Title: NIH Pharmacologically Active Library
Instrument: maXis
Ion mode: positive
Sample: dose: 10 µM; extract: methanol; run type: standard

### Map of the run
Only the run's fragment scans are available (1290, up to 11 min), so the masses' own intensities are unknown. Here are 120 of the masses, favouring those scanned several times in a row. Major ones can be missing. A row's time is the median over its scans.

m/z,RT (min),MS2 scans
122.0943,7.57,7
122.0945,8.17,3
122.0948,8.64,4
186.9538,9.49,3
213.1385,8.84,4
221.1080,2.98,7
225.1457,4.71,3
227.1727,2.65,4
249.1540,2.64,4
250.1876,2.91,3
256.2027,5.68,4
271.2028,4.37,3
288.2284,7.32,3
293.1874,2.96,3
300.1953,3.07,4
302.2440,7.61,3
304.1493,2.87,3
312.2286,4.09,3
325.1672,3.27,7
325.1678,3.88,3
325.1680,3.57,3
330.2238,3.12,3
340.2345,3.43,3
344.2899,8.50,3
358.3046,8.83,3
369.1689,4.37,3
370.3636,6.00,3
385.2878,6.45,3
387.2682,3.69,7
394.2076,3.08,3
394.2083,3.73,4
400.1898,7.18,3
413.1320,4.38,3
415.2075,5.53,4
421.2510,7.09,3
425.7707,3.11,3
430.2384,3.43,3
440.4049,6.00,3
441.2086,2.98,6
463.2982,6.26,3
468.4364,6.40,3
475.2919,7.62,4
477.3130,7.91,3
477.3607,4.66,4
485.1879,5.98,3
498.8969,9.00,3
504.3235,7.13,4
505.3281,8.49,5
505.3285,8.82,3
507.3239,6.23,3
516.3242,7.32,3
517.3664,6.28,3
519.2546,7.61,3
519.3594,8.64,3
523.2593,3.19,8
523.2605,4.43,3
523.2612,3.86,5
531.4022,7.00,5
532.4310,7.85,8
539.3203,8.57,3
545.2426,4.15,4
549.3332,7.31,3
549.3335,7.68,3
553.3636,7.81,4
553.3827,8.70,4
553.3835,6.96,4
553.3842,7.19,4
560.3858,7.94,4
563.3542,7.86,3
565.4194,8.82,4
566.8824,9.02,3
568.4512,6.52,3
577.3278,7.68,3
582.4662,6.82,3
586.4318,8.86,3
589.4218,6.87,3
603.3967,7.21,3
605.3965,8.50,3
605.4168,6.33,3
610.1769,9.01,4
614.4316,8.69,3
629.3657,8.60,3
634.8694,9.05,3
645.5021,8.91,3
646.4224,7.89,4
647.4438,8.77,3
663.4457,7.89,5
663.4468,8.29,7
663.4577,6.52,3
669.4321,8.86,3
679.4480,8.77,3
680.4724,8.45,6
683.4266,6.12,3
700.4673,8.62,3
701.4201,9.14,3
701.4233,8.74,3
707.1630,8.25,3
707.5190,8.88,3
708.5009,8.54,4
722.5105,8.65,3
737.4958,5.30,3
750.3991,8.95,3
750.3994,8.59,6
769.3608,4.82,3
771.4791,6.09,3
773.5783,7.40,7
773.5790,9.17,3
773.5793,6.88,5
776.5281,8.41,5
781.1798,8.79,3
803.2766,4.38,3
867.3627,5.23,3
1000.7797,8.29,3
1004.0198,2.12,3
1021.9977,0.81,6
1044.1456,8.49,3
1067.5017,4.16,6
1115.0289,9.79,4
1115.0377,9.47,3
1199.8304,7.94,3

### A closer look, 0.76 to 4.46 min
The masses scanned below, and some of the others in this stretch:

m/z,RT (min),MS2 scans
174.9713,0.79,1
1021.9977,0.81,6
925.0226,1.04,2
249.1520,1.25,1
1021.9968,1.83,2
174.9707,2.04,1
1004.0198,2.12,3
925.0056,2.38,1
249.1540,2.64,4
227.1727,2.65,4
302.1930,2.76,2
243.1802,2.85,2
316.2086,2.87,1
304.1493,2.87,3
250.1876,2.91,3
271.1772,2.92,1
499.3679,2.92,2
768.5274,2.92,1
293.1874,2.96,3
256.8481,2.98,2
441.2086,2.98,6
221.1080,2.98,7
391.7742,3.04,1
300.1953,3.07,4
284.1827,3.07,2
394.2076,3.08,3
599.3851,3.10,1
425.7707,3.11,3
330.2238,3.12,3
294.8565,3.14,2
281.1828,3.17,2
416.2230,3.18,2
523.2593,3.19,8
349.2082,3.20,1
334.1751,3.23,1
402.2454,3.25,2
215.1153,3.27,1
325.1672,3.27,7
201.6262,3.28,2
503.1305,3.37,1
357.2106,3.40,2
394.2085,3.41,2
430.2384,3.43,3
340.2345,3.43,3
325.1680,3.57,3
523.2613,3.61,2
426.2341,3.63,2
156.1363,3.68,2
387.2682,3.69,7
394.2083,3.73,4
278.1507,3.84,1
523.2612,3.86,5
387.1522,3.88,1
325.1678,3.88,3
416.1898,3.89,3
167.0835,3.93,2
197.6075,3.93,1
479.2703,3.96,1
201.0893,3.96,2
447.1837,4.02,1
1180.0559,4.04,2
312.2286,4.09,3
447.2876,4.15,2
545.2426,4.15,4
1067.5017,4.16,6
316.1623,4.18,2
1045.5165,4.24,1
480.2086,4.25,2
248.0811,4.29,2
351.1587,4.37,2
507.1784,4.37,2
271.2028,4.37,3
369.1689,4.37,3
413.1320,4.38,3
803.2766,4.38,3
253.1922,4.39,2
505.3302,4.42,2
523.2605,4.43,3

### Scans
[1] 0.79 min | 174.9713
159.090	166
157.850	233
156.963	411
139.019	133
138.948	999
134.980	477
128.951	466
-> Reads as inorganic or metal-containing ion. A better scan would help confirm this. (p = 0.70)

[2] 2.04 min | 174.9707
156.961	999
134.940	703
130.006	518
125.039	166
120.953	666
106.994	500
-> Reads as inorganic or metal-containing ion. A better scan would help confirm this. (p = 0.68)

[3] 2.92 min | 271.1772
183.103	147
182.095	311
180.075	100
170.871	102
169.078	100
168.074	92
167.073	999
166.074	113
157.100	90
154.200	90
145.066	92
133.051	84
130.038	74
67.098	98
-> [M+H]+ of C17H22N2O; best candidate, uncertain: Doxylamine, CN(C)CCOC(C)(c1ccccc1)c1ccccn1. (p = 0.52).
Annotated peaks: 145.066 = C10H9O+; 157.100 = C12H13+; 182.095 = C13H12N+ loss of C4H11NO
Ranked candidates for C17H22N2O [M+H]+: Doxylamine, CN(C)CCOC(C)(c1ccccc1)c1ccccn1: 52%; not listed: 48%

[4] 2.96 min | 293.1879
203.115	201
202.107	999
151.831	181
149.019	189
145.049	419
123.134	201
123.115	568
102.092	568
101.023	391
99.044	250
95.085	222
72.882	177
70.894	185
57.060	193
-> Best ion formula, uncertain: C16H25N2O3+. A better scan would help confirm this. Much of the strong signal is not assigned to this ion.

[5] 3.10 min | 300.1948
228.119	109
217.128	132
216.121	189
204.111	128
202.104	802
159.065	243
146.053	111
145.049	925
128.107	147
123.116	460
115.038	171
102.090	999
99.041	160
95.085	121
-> Likely magnesium adduct ion: MgC12H31NO4Na+. (p = 0.56)

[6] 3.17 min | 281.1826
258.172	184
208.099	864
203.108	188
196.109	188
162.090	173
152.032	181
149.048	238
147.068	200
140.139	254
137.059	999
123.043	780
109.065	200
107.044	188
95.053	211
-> [M+H]+ of C15H24N2O3; best candidate, uncertain: Mefexamide, CCN(CC)CCNC(=O)COc1ccc(OC)cc1. (p = 0.56).
Annotated peaks: 107.044 = C2H7N2O3+; 109.065 = C7H9O+; 123.043 = C7H7O2+; 137.059 = C8H9O2+; 152.032 = C7H6NO3+; 162.090 = C10H12NO+; 203.108 = C13H15O2+
Ranked candidates for C15H24N2O3 [M+H]+: Mefexamide, CCN(CC)CCNC(=O)COc1ccc(OC)cc1: 56%; not listed: 44%

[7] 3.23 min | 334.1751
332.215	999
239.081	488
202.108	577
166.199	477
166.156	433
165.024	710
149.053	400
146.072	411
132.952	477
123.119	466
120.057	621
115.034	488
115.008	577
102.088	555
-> Best ion formula, uncertain: C20H25NNaO2+. Another ion of the same compound would help confirm this. Much of the strong signal is not assigned to this ion.

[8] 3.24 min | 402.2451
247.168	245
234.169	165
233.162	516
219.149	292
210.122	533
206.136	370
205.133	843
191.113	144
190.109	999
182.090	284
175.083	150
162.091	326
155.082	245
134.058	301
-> Likely 5-Methylurapidil, COc1ccccc1N1CCN(CCCNc2c(C)c(=O)n(C)c(=O)n2C)CC1 (C21H31N5O3, [M+H]+). (p = 0.79).
Annotated peaks: 155.082 = C7H11N2O2+ (piece *c1c(C)c(=O)n(C)c(=O)n1C); 162.091 = C10H12NO+; 175.083 = C5H11N4O3+; 182.090 = C8H12N3O2+ (piece *CNc1c(C)c(=O)n(C)c(=O)n1C); 205.133 = C12H17N2O+ (piece *CN1CCN(c2ccccc2OC)CC1); 210.122 = C10H16N3O2+ (piece *CCCNc1c(C)c(=O)n(C)c(=O)n1C); 219.149 = C13H19N2O+ (piece *CCN1CCN(c2ccccc2OC)CC1); 234.169 = C12H20N5+; 247.168 = C16H23O2+
Ranked candidates for C21H31N5O3 [M+H]+: 5-Methylurapidil, COc1ccccc1N1CCN(CCCNc2c(C)c(=O)n(C)c(=O)n2C)CC1: 79%; not listed: 21%

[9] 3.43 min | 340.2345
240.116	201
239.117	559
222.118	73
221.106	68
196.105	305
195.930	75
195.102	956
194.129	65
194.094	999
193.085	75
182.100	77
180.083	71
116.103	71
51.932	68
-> [M+H]+ of C21H29N3O; best candidate, uncertain: disopyramide, CC(C)N(CCC(C(N)=O)(c1ccccc1)c1ccccn1)C(C)C. (p = 0.56).
Annotated peaks: 194.094 = C14H12N+; 194.129 = C10H16N3O+; 239.117 = C15H15N2O+
Ranked candidates for C21H29N3O [M+H]+: disopyramide, CC(C)N(CCC(C(N)=O)(c1ccccc1)c1ccccn1)C(C)C: 56%; not listed: 44%

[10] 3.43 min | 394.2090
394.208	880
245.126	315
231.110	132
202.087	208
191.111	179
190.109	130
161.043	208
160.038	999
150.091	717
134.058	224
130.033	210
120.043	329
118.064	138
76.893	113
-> COc1ccccc1N1CCN(CCCCN2C(=O)c3ccccc3C2=O)CC1 or a close isomer (C23H27N3O3, [M+H]+). (p = 0.94). Class: Diazinanes.
Annotated peaks: 118.064 = C8H8N+; 120.043 = C7H6NO+; 134.058 = C8H8NO+; 150.091 = C9H12NO+; 160.038 = C9H6NO2+; 202.087 = C12H12NO2+; 231.110 = C13H15N2O2+; 245.126 = C14H17N2O2+; 394.208 = C23H28N3O3+ precursor
Ranked candidates for C23H27N3O3 [M+H]+: COc1ccccc1N1CCN(CCCCN2C(=O)c3ccccc3C2=O)CC1: 16%; not listed: 84%

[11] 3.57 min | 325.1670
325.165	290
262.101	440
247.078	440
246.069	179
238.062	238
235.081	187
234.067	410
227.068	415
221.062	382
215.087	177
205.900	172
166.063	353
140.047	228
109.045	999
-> [M+H]+ of C20H21FN2O; best candidate, uncertain: Citalopram, CN(C)CCCC1(c2ccc(F)cc2)OCc2cc(C#N)ccc21.

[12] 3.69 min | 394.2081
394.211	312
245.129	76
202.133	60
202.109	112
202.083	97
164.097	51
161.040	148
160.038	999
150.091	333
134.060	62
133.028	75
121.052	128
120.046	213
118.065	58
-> [M+H]+ of C23H27N3O3; best candidate, uncertain: COc1ccccc1N1CCN(CCCCN2C(=O)c3ccccc3C2=O)CC1. (p = 0.56). Class: Diazinanes.
Annotated peaks: 118.065 = C8H8N+; 120.046 = C7H6NO+; 133.028 = C8H5O2+; 134.060 = C8H8NO+; 150.091 = C9H12NO+; 160.038 = C9H6NO2+; 202.083 = C12H12NO2+; 202.133 = C12H16N3+; 245.129 = C14H17N2O2+; 394.211 = C23H28N3O3+ precursor
Ranked candidates for C23H27N3O3 [M+H]+: COc1ccccc1N1CCN(CCCCN2C(=O)c3ccccc3C2=O)CC1: 56%; not listed: 44%

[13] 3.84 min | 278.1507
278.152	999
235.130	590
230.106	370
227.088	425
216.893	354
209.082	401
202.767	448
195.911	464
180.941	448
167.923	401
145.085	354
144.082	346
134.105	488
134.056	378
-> Composition C17H21NNaO+; not identified further. Another ion of the same compound would help confirm this. Much of the strong signal is not assigned to this ion.

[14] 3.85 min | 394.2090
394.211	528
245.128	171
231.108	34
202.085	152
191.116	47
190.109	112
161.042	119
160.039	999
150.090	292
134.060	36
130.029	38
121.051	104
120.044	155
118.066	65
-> COc1ccccc1N1CCN(CCCCN2C(=O)c3ccccc3C2=O)CC1 or a close isomer (C23H27N3O3, [M+H]+). (p = 0.96).
Annotated peaks: 118.066 = C8H8N+; 120.044 = C7H6NO+; 150.090 = C9H12NO+; 160.039 = C9H6NO2+; 191.116 = C11H15N2O+; 202.085 = C12H12NO2+; 245.128 = C14H17N2O2+; 394.211 = C23H28N3O3+ precursor
Ranked candidates for C23H27N3O3 [M+H]+: COc1ccccc1N1CCN(CCCCN2C(=O)c3ccccc3C2=O)CC1: 16%; not listed: 84%

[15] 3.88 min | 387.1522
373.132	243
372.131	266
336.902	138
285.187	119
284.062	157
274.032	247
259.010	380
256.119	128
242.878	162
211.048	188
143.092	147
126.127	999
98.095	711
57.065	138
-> [M+H]+ of C21H26N2OS2; best candidate, uncertain: mesoridazine, CN1CCCCC1CCN1c2ccccc2Sc2ccc([S+](C)[O-])cc21. (p = 0.56).
Annotated peaks: 98.095 = C6H12N+; 126.127 = C8H16N+; 256.119 = C13H22NS2+; 274.032 = C14H12NOS2+
Ranked candidates for C21H26N2OS2 [M+H]+: mesoridazine, CN1CCCCC1CCN1c2ccccc2Sc2ccc([S+](C)[O-])cc21: 56%; CSc1ccc2c(c1)N(CCC1CCCCN1C)c1ccccc1[S+]2[O-]: 20%; not listed: 24%

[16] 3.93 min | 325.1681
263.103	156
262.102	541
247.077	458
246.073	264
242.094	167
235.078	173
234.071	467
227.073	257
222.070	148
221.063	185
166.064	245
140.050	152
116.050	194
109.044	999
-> Likely Citalopram, CN(C)CCCC1(c2ccc(F)cc2)OCc2cc(C#N)ccc21 (C20H21FN2O, [M+H]+). (p = 0.87).
Annotated peaks: 109.044 = C7H6F+ fluorobenzyl; 222.070 = C15H9FN+; 262.102 = C18H13FN+
Ranked candidates for C20H21FN2O [M+H]+: Citalopram, CN(C)CCCC1(c2ccc(F)cc2)OCc2cc(C#N)ccc21: 87%; not listed: 13%

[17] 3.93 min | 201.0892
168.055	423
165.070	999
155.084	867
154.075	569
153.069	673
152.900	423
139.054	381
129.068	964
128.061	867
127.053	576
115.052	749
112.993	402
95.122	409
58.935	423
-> Best ion formula, uncertain: C13H13O2+. (p = 0.84).
Annotated peaks: 115.052 = C9H7+ loss of C4H6O2; 127.053 = C10H7+ loss of C3H6O2; 129.068 = C10H9+ loss of C3H4O2; 139.054 = C11H7+ loss of C2H6O2; 153.069 = C12H9+ loss of CH4O2; 155.084 = C12H11+ loss of CH2O2; 165.070 = C13H9+ loss of 2 H2O
Ranked candidates for C13H12O2 [M+H]+: 2-(naphthalen-1-yloxymethyl)oxirane, c1ccc2c(OCC3CO3)cccc2c1: 25%; Goniothalamin, O=C1C=CCC(C=Cc2ccccc2)O1: 9%; 2-phenyl-5-oxaspiro[2.5]oct-7-en-4-one, O=C1OCC=CC12CC2c1ccccc1: 3%; not listed: 63%

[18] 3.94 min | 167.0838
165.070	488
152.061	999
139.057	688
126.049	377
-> Composition C13H11+; not identified further.

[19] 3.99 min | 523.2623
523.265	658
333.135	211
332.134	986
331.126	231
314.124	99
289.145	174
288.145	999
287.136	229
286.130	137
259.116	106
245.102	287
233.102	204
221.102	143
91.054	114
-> Tentatively COc1cc2nc(N3CCN(C(=O)OCc4ccccc4)C(C(=O)NC(C)(C)C)C3)nc(N)c2cc1OC or a related isomer (C27H34N6O5, [M+H]+). (p = 0.63).
Annotated peaks: 91.054 = C7H7+; 221.102 = C10H13N4O2+; 233.102 = C11H13N4O2+; 245.102 = C12H13N4O2+; 288.145 = C14H18N5O2+; 314.124 = C15H16N5O3+; 332.134 = C15H18N5O4+; 523.265 = C27H35N6O5+ precursor
Ranked candidates for C27H34N6O5 [M+H]+: COc1cc2nc(N3CCN(C(=O)OCc4ccccc4)C(C(=O)NC(C)(C)C)C3)nc(N)c2cc1OC: 41%; COc1cc2nc(N3CCN(C(=O)OCc4ccccc4)CC3C(=O)NC(C)(C)C)nc(N)c2cc1OC: 4%; not listed: 55%

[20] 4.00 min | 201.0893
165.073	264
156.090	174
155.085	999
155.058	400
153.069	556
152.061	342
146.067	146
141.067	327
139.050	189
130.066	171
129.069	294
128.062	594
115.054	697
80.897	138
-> Composition C13H13O2+; not identified further. (p = 0.93).
Annotated peaks: 115.054 = C9H7+ loss of C4H6O2; 129.069 = C10H9+ loss of C3H4O2; 153.069 = C12H9+ loss of CH4O2; 155.085 = C12H11+ loss of CH2O2

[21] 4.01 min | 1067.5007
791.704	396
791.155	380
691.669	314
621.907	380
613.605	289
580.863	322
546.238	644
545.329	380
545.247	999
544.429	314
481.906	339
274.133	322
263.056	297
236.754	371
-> Best ion formula, uncertain: C54H68N12NaO10+. Another ion of the same compound would help confirm this. Much of the strong signal is not assigned to this ion.

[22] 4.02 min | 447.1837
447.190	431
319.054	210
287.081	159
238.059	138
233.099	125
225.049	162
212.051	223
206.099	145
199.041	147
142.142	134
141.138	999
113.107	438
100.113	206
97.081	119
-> Thioproperazine, CN1CCN(CCCN2c3ccccc3Sc3ccc(S(=O)(=O)N(C)C)cc32)CC1; C22H30N4O2S2, [M+H]+. No standard was run. (p = 1.00).
Annotated peaks: 100.113 = C6H14N+; 113.107 = C6H13N2+ (piece *CN1CCN(C)CC1); 141.138 = C8H17N2+ (piece *CCCN1CCN(C)CC1); 206.099 = C12H16NS+; 238.059 = C13H8N3O2+; 287.081 = C15H15N2O2S+; 319.054 = C15H15N2O2S2+ (piece *CN1c2ccccc2Sc2ccc(S(=O)(=O)N(C)C)cc21); 447.190 = C22H31N4O2S2+ precursor
Ranked candidates for C22H30N4O2S2 [M+H]+: Thioproperazine, CN1CCN(CCCN2c3ccccc3Sc3ccc(S(=O)(=O)N(C)C)cc32)CC1: 100%; not listed: 0%

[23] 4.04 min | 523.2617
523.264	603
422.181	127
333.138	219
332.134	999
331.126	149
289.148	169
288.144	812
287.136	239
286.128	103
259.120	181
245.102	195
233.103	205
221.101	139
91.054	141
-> Tentatively COc1cc2nc(N3CCN(C(=O)OCc4ccccc4)C(C(=O)NC(C)(C)C)C3)nc(N)c2cc1OC or a related isomer (C27H34N6O5, [M+H]+). (p = 0.63).
Annotated peaks: 91.054 = C7H7+; 233.103 = C11H13N4O2+; 245.102 = C12H13N4O2+; 286.128 = C14H16N5O2+; 288.144 = C14H18N5O2+; 332.134 = C15H18N5O4+; 422.181 = C22H24N5O4+; 523.264 = C27H35N6O5+ precursor
Ranked candidates for C27H34N6O5 [M+H]+: COc1cc2nc(N3CCN(C(=O)OCc4ccccc4)C(C(=O)NC(C)(C)C)C3)nc(N)c2cc1OC: 41%; COc1cc2nc(N3CCN(C(=O)OCc4ccccc4)CC3C(=O)NC(C)(C)C)nc(N)c2cc1OC: 4%; not listed: 55%

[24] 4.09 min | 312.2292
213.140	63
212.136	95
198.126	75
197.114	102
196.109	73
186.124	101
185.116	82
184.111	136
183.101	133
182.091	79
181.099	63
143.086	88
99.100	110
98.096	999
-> [M+H]+ of C21H29NO; best candidate, uncertain: biperiden, OC(CCN1CCCCC1)(c1ccccc1)C1CC2C=CC1C2. (p = 0.56).
Annotated peaks: 98.096 = C6H12N+; 143.086 = C11H11+; 181.099 = C14H13+; 184.111 = C13H14N+; 198.126 = C14H16N+
Ranked candidates for C21H29NO [M+H]+: biperiden, OC(CCN1CCCCC1)(c1ccccc1)C1CC2C=CC1C2: 56%; OC(CCN1CCCCC1)(c1ccccc1)C1C2CC3C(C2)C31: 8%; not listed: 36%

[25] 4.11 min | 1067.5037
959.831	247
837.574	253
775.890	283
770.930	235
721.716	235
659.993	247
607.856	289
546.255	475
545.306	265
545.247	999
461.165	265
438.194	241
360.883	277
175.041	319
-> Best ion formula, uncertain: C54H68N12NaO10+. Another ion of the same compound would help confirm this. Much of the strong signal is not assigned to this ion.

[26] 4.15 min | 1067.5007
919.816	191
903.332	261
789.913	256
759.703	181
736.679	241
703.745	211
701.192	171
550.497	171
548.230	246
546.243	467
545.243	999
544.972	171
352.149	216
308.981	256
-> Best ion formula, uncertain: C54H68N12NaO10+. Another ion of the same compound would help confirm this. Much of the strong signal is not assigned to this ion.

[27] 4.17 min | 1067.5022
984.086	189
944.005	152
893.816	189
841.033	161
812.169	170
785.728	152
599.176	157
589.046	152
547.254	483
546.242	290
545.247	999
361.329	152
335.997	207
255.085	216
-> Best ion formula, uncertain: C54H68N12NaO10+. Another ion of the same compound would help confirm this. Much of the strong signal is not assigned to this ion.

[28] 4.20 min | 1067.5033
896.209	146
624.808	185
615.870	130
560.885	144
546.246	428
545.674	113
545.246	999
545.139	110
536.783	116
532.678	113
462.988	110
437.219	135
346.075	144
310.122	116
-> Best ion formula, uncertain: C54H68N12NaO10+. Another ion of the same compound would help confirm this. Much of the strong signal is not assigned to this ion.

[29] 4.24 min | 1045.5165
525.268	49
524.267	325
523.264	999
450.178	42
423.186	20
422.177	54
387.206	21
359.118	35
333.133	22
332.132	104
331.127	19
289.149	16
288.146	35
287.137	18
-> Best ion formula, uncertain: C54H69N12O10+. Another ion of the same compound would help confirm this. Much of the strong signal is not assigned to this ion.

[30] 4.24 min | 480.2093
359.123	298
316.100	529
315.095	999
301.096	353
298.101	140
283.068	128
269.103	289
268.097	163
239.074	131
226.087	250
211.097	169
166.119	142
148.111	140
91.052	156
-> [M+H]+ of C26H29N3O6; best candidate, uncertain: Nicardipine, COC(=O)C1=C(C)NC(C)=C(C(=O)OCCN(C)Cc2ccccc2)C1c1cccc([N+](=O)[O-])c1. (p = 0.56).
Annotated peaks: 91.052 = C7H7+; 148.111 = C10H14N+; 166.119 = C5H16N3O3+; 211.097 = C11H15O4+; 226.087 = C14H12NO2+; 268.097 = C16H14NO3+; 269.103 = C13H17O6+; 283.068 = C15H11N2O4+; 298.101 = C12H16N3O6+; 301.096 = C19H13N2O2+; 315.095 = C16H15N2O5+
Ranked candidates for C26H29N3O6 [M+H]+: Nicardipine, COC(=O)C1=C(C)NC(C)=C(C(=O)OCCN(C)Cc2ccccc2)C1c1cccc([N+](=O)[O-])c1: 69%; COC(=O)C1C(C)=NC(C)=C(C(=O)OCCN(C)Cc2ccccc2)C1c1cccc([N+](=O)[O-])c1: 9%; not listed: 22%

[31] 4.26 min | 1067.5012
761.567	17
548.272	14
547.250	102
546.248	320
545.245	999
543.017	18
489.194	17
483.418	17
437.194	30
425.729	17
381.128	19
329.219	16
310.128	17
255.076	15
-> Best ion formula, uncertain: C54H68N12NaO10+. Another ion of the same compound would help confirm this. Much of the strong signal is not assigned to this ion.

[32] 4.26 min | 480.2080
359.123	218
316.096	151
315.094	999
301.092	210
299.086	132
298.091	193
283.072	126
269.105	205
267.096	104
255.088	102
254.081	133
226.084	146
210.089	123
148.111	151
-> Best ion formula, uncertain: C26H30N3O6+. (p = 0.56).
Annotated peaks: 148.111 = C10H14N+; 210.089 = C14H12NO+; 254.081 = C15H12NO3+; 267.096 = C12H15N2O5+; 269.105 = C19H13N2+; 283.072 = C15H11N2O4+; 315.094 = C16H15N2O5+
Ranked candidates for C26H29N3O6 [M+H]+: Nicardipine, COC(=O)C1=C(C)NC(C)=C(C(=O)OCCN(C)Cc2ccccc2)C1c1cccc([N+](=O)[O-])c1: 26%; not listed: 74%

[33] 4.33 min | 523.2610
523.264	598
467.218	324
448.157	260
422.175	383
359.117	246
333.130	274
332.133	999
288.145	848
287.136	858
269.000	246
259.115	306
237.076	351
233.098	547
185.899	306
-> Likely COc1cc2nc(N3CCN(C(=O)OCc4ccccc4)C(C(=O)NC(C)(C)C)C3)nc(N)c2cc1OC or a close isomer (C27H34N6O5, [M+H]+). (p = 0.74).
Annotated peaks: 332.133 = C15H18N5O4+; 523.264 = C27H35N6O5+ precursor
Ranked candidates for C27H34N6O5 [M+H]+: COc1cc2nc(N3CCN(C(=O)OCc4ccccc4)C(C(=O)NC(C)(C)C)C3)nc(N)c2cc1OC: 45%; not listed: 55%

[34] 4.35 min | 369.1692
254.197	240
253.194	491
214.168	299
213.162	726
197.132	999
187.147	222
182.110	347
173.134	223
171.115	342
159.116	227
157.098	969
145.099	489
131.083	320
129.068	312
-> Likely dehydroepiandrosterone sulfate, CC12CCC3C(CC=C4CC(OS(=O)(=O)O)CCC43C)C1CCC2=O or a close isomer (C19H28O5S, [M+H]+). (p = 0.83).
Annotated peaks: 129.068 = C10H9+; 159.116 = C12H15+; 171.115 = C13H15+; 187.147 = C14H19+; 197.132 = C15H17+; 213.162 = C16H21+
Ranked candidates for C19H28O5S [M+H]+: dehydroepiandrosterone sulfate, CC12CCC3C(CC=C4CC(OS(=O)(=O)O)CCC43C)C1CCC2=O: 42%; CC1CC2C(CC=C3CC(OS(=O)(=O)O)CCC32C)C2CCC(=O)C12: 16%; CC12CCC3C(CC=C4CC(OSOOO)CCC43C)C1CCC2=O: 3%; not listed: 39%

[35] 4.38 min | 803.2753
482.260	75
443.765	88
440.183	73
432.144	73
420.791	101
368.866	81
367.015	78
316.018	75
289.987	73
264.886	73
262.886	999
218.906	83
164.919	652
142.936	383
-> Best ion formula, uncertain: C42H42F6N4NaS2+. Another ion of the same compound would help confirm this. Much of the strong signal is not assigned to this ion.

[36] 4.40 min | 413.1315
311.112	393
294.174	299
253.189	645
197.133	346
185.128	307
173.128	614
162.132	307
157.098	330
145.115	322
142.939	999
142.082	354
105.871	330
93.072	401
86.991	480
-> Appears at about the same time as scan 34, and together they fit one molecule, C19H28O5S, as [M+H]+ there and [M+2Na-H]+ here. From this scan alone: Best ion formula, uncertain: C21H21F3N2NaS+. Another ion of the same compound would help confirm this.

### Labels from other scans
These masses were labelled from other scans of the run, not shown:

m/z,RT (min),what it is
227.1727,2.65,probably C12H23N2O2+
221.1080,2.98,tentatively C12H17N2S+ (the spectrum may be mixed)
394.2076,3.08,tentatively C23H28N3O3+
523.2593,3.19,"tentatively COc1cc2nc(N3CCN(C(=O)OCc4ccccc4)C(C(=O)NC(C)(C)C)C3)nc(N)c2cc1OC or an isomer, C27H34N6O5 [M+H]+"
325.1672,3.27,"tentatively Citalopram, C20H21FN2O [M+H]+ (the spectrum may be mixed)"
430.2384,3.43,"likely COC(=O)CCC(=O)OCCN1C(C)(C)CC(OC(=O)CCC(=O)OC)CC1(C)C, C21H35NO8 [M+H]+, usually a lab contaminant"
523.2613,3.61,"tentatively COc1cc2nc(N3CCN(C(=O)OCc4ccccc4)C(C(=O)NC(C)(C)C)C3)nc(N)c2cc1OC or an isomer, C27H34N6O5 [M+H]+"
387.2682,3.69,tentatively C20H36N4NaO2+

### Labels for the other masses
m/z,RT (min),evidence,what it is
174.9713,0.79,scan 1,probably an inorganic or metal-containing ion
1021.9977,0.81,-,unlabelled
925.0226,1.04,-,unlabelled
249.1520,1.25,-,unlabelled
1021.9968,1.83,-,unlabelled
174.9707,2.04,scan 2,probably an inorganic or metal-containing ion
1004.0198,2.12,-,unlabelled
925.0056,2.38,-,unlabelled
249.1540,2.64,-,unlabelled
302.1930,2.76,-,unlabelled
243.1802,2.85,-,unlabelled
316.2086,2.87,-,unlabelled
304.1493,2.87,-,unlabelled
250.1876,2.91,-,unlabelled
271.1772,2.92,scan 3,"tentatively Doxylamine, C17H22N2O [M+H]+"
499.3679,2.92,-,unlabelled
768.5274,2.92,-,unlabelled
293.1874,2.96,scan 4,tentatively C16H25N2O3+ (the spectrum may be mixed)
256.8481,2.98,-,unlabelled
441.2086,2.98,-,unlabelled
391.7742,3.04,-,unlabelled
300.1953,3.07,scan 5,probably a magnesium adduct ion
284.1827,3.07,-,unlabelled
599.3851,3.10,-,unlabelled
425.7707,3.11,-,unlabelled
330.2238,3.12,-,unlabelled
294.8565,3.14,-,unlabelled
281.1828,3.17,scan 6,"tentatively Mefexamide, C15H24N2O3 [M+H]+"
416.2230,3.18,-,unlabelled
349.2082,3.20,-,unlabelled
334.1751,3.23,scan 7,tentatively C20H25NNaO2+ (the spectrum may be mixed)
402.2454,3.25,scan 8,"likely 5-Methylurapidil, C21H31N5O3 [M+H]+"
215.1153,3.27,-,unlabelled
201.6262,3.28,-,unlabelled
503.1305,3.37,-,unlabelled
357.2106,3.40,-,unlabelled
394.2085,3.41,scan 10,"COc1ccccc1N1CCN(CCCCN2C(=O)c3ccccc3C2=O)CC1 or an isomer, C23H27N3O3 [M+H]+"
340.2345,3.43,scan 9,"tentatively disopyramide, C21H29N3O [M+H]+"
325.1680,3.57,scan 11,"tentatively Citalopram, C20H21FN2O [M+H]+"
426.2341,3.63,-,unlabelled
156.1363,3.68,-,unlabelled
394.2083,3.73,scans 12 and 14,"COc1ccccc1N1CCN(CCCCN2C(=O)c3ccccc3C2=O)CC1 or an isomer, C23H27N3O3 [M+H]+"
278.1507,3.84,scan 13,probably C17H21NNaO+ (the spectrum may be mixed)
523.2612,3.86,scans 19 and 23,"tentatively COc1cc2nc(N3CCN(C(=O)OCc4ccccc4)C(C(=O)NC(C)(C)C)C3)nc(N)c2cc1OC or an isomer, C27H34N6O5 [M+H]+"
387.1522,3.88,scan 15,"tentatively mesoridazine, C21H26N2OS2 [M+H]+"
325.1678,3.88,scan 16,"likely Citalopram, C20H21FN2O [M+H]+"
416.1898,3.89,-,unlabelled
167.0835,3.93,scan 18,probably C13H11+
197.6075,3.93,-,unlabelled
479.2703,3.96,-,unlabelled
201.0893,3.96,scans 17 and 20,tentatively C13H13O2+
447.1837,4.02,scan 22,"Thioproperazine, C22H30N4O2S2 [M+H]+"
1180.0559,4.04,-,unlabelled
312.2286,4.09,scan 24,"tentatively biperiden, C21H29NO [M+H]+"
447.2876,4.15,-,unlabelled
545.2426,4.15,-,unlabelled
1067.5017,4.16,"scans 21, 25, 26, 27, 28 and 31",tentatively C54H68N12NaO10+ (the spectrum may be mixed)
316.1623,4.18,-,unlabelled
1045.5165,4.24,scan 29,tentatively C54H69N12O10+ (the spectrum may be mixed)
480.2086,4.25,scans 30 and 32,"tentatively Nicardipine, C26H29N3O6 [M+H]+"
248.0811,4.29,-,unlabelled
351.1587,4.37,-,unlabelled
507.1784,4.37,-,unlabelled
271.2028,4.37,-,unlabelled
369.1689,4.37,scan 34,"likely dehydroepiandrosterone sulfate or an isomer, C19H28O5S [M+H]+"
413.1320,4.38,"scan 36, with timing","tentatively C21H21F3N2NaS+, though it may just be [M+2Na-H]+ of the molecule that gives 369.1689 (likely dehydroepiandrosterone sulfate or an isomer)"
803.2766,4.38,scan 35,tentatively C42H42F6N4NaS2+ (the spectrum may be mixed)
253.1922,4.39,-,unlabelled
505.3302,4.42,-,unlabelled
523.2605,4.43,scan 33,"likely COc1cc2nc(N3CCN(C(=O)OCc4ccccc4)C(C(=O)NC(C)(C)C)C3)nc(N)c2cc1OC or an isomer, C27H34N6O5 [M+H]+"